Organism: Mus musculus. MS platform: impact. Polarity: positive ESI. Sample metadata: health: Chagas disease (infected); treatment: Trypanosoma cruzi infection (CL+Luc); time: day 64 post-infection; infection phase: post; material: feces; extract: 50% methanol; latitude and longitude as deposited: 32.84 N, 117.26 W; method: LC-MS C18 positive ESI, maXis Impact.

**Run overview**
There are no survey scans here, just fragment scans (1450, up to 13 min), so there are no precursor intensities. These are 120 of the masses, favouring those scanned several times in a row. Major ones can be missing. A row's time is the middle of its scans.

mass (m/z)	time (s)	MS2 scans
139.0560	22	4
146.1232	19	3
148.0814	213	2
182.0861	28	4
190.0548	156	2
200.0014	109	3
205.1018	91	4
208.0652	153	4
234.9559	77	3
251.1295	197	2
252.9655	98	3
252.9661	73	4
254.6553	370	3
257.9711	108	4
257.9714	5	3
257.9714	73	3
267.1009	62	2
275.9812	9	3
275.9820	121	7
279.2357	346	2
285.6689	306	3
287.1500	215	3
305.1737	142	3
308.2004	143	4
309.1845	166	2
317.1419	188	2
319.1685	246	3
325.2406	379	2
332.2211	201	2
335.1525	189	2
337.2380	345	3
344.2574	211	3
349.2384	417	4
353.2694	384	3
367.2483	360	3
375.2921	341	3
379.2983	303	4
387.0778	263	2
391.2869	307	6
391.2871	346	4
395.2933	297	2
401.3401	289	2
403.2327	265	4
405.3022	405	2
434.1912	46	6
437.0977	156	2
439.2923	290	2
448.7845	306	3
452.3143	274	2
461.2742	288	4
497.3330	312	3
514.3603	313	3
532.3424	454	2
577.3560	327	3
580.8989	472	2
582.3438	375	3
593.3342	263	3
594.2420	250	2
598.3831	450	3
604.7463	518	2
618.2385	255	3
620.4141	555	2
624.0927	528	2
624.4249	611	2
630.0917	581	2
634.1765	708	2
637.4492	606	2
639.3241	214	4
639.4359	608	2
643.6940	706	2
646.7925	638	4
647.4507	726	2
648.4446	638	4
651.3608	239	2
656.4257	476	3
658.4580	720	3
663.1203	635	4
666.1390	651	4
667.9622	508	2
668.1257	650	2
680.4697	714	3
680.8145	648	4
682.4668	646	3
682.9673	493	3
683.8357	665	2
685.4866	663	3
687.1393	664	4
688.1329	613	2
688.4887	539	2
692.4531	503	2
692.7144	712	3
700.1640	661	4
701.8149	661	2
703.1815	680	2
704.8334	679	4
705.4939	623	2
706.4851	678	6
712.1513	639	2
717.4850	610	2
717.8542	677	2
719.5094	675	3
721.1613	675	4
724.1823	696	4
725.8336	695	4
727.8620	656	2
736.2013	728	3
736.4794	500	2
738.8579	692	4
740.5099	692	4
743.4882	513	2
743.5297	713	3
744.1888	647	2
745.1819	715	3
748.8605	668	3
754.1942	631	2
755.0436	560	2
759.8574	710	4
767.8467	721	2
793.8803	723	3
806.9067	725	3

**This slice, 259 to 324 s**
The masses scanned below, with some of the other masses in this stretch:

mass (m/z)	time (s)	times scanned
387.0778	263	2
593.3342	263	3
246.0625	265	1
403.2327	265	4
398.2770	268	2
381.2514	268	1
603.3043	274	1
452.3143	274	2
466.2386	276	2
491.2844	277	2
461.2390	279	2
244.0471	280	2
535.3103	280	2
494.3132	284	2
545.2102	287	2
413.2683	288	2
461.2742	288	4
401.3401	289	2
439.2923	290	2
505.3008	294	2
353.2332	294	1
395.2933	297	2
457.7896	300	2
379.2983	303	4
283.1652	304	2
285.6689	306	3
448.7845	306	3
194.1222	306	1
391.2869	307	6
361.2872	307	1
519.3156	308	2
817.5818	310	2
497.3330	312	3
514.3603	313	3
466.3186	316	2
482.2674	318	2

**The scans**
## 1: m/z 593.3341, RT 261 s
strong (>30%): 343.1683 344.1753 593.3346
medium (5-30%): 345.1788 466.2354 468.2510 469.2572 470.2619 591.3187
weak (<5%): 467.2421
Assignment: C33H45N4O6+; most likely C33H44N4O6 as [M+H]+. No structure assigned.
Ranked candidates for C33H44N4O6 [M+H]+: CCC1=C(C)C(=O)NC1CC1=NC(=Cc2[nH]c(CC3NC(=O)C(CC)C3C)c(C)c2CCC(=O)O)C(CCC(=O)O)=C1C (in silico): 0.12; CCC=C(C)C(Cc1[nH]c(C=C2N=C(CC3NC(=O)C(C)=C3CC)C(C)=C2CCC(=O)O)c(CCC(=O)O)c1C)NC=O: 0.04; something else: 0.84
Annotated peaks: 593.3346: precursor; 469.2572: C28H37O6+; 468.2510: C26H34N3O5+; 467.2421: C28H35O6+; 466.2354: C26H32N3O5+

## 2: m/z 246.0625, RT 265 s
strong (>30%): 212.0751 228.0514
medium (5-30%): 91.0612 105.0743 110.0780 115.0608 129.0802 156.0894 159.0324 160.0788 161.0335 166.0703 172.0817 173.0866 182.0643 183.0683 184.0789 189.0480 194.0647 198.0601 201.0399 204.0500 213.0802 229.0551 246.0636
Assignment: Neutral losses: H2O to 228.0514, H2S to 212.0751, CH3NO to 201.0399. Formula candidates: C10H16NO2S2+, score 0.09.

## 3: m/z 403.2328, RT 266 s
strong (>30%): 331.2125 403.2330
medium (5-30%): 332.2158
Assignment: C18H36NaO8+; most likely C18H36O8 as [M+Na]+. No structure assigned.

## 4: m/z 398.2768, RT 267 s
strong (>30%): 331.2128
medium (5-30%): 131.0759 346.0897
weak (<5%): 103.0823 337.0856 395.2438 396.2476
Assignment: Appears at about the same time as scan 3, and together they fit one molecule, C18H36O8, as [M+Na]+ there and [M+NH4]+ here. The ion is then C18H40NO8+.
Annotated peaks: 331.2128: C17H31O6+

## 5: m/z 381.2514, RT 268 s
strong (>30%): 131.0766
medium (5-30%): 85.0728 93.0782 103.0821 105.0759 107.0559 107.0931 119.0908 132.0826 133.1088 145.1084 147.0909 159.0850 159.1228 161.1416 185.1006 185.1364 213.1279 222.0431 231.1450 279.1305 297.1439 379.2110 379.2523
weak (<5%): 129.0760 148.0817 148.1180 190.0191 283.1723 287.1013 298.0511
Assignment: Appears at about the same time as scan 3, and together they fit one molecule, C18H36O8, as [M+Na]+ there and [M+H]+ here. So this ion is probably C18H37O8+.

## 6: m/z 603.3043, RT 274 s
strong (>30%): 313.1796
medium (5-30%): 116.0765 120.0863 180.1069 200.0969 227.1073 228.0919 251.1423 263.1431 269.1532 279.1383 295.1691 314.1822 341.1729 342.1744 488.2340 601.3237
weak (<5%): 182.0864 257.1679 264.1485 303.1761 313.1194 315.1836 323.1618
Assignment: Best ion formula, uncertain: C30H43N4O9+.
Annotated peaks: 341.1729: C16H25N2O6+; 323.1618: C16H23N2O5+; 279.1383: C19H19O2+; 227.1073: C15H15O2+

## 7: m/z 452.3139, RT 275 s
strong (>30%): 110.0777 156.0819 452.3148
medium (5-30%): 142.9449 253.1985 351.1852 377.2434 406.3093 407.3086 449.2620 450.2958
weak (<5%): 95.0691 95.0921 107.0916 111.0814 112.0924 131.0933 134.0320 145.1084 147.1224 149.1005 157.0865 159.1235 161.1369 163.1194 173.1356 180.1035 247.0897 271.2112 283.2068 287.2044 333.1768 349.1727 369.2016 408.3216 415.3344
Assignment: Ion formula C24H42N3O5+; adduct and structure open. A better scan would help confirm this.

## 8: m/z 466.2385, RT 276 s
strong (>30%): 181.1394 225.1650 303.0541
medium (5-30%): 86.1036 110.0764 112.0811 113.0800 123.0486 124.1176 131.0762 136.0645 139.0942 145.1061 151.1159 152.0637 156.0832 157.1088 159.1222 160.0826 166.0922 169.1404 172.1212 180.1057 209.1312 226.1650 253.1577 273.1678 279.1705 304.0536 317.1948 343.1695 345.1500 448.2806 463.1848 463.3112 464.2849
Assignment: C23H36N3O5S+; most likely C23H35N3O5S as [M+H]+. No structure assigned. A better scan would help confirm this.
Annotated peaks: 345.1500: C15H25N2O5S+; 317.1948: C20H29OS+; 279.1705: C15H23N2O3+; 226.1650: C13H24NS+; 225.1650: C17H21+; 180.1057: C7H18NO2S+; 159.1222: C9H19S+; 156.0832: C11H10N+; 145.1061: C8H17S+; 123.0486: C4H11O2S+

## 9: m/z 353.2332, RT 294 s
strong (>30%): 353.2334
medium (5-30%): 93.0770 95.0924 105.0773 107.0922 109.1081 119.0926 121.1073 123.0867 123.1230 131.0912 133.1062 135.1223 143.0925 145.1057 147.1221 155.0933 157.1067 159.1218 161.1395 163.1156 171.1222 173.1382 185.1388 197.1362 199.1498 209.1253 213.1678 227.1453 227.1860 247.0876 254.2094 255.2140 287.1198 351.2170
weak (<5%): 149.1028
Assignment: Best ion formula, uncertain: C20H33O5+.

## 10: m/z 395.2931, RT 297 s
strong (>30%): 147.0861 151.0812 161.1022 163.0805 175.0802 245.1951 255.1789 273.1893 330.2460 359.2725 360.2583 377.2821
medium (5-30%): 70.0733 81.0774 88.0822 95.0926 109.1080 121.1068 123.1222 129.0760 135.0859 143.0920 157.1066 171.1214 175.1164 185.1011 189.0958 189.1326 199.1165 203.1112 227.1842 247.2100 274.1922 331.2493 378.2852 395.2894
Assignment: Ion formula C22H39N2O4+; adduct and structure open. A better scan would help confirm this. Some main peaks are unassigned, so the spectrum may be mixed.

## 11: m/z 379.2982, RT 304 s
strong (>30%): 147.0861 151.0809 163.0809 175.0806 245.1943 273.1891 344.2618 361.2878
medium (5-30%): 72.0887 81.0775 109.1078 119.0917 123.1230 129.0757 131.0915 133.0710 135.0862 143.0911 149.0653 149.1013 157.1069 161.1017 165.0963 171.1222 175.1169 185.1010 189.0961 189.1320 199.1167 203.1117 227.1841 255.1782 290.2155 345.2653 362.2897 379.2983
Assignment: Best ion formula, uncertain: C22H39N2O3+. A better scan would help confirm this. Some main peaks are unassigned, so the spectrum may be mixed.

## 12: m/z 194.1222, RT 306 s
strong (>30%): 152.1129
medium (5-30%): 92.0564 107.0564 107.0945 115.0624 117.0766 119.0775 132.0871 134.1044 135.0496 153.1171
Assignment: Neutral losses: C2H2O to 152.1129, C3H9N to 135.0496.

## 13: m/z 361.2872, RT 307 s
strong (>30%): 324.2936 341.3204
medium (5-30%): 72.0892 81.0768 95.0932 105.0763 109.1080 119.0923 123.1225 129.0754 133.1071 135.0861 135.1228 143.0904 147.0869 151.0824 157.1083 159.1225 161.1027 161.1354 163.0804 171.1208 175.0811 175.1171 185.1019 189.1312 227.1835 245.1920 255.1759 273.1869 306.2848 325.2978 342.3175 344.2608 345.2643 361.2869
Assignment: Ion formula C22H37N2O2+; adduct and structure open. A better scan would help confirm this. Some main peaks are unassigned, so the spectrum may be mixed.

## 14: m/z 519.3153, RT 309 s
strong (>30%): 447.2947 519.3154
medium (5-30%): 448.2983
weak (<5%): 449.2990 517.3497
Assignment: C24H48NaO10+; most likely C24H48O10 as [M+Na]+. No structure assigned. Class: Carboxylic acids and derivatives.
Ranked candidates for C24H48O10 [M+Na]+: CC(O)COC(C)COC(C)COC(C)COC(C)COC(C)COC(C)COCCC(=O)O: 0.22; CC(O)COC(C)COC(C)COC(C)COC(C)COC(C)COC(C)COC(C)C(=O)O (in silico): 0.04; CCCCCCCOCCOCCOCCOCCOCCOCCOCCOCCC(=O)O: 0.03; CC(CO)OCC(C)OCC(C)OCC(C)OCC(C)OCC(C)OCC(C)OCCC(=O)O (in silico): 0.03; something else: 0.68

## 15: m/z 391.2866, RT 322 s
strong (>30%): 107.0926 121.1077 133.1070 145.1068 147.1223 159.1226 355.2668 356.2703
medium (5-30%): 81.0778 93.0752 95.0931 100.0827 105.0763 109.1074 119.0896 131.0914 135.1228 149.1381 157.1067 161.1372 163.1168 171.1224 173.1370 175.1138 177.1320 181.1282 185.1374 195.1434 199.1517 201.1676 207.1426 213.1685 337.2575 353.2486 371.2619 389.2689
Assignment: C24H39O4+; most likely C24H38O4 as [M+H]+. No structure assigned. Some main peaks are unassigned, so the spectrum may be mixed.

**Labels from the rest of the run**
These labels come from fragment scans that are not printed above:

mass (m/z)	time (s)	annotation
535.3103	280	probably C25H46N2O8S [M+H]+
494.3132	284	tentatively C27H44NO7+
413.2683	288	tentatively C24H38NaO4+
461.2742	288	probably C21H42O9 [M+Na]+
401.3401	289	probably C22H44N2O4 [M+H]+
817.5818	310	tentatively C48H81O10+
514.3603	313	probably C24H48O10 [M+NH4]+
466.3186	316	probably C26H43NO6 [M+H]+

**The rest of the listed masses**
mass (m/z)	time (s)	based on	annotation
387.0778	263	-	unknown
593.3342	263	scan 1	probably C33H44N4O6 [M+H]+
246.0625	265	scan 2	unknown
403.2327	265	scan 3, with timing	probably [M+Na]+ of the molecule that gives 398.2770 (C18H36O8)
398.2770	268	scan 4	probably C18H36O8 [M+NH4]+
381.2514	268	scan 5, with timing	probably [M+H]+ of the molecule that gives 398.2770 (C18H36O8)
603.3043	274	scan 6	tentatively C30H43N4O9+
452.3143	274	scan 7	probably C24H42N3O5+
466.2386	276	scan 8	probably C23H35N3O5S [M+H]+
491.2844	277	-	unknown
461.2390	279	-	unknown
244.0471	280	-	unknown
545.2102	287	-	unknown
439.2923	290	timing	probably [M+H]+ of the molecule that gives 461.2742 (C21H42O9)
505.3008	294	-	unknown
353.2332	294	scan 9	tentatively C20H33O5+
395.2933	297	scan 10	probably C22H39N2O4+ (the spectrum may be mixed)
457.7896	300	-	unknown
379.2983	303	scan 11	tentatively C22H39N2O3+ (the spectrum may be mixed)
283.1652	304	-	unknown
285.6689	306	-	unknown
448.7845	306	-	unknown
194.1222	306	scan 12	unknown
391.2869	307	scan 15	probably C24H38O4 [M+H]+ (the spectrum may be mixed)
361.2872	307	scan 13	probably C22H37N2O2+ (the spectrum may be mixed)
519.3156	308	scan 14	probably C24H48O10 [M+Na]+
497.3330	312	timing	probably [M+H]+ of the molecule that gives 519.3156 (C24H48O10)
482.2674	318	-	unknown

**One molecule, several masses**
- At 268 s, 3 masses probably come from one molecule, C18H36O8: 398.2770 [M+NH4]+, 381.2514 [M+H]+ and 403.2327 [M+Na]+.
- At 288 s, 2 masses probably come from one molecule, C21H42O9: 461.2742 [M+Na]+ and 439.2923 [M+H]+.
- At 308 s, 2 masses probably come from one molecule, C24H48O10: 519.3156 [M+Na]+ and 497.3330 [M+H]+.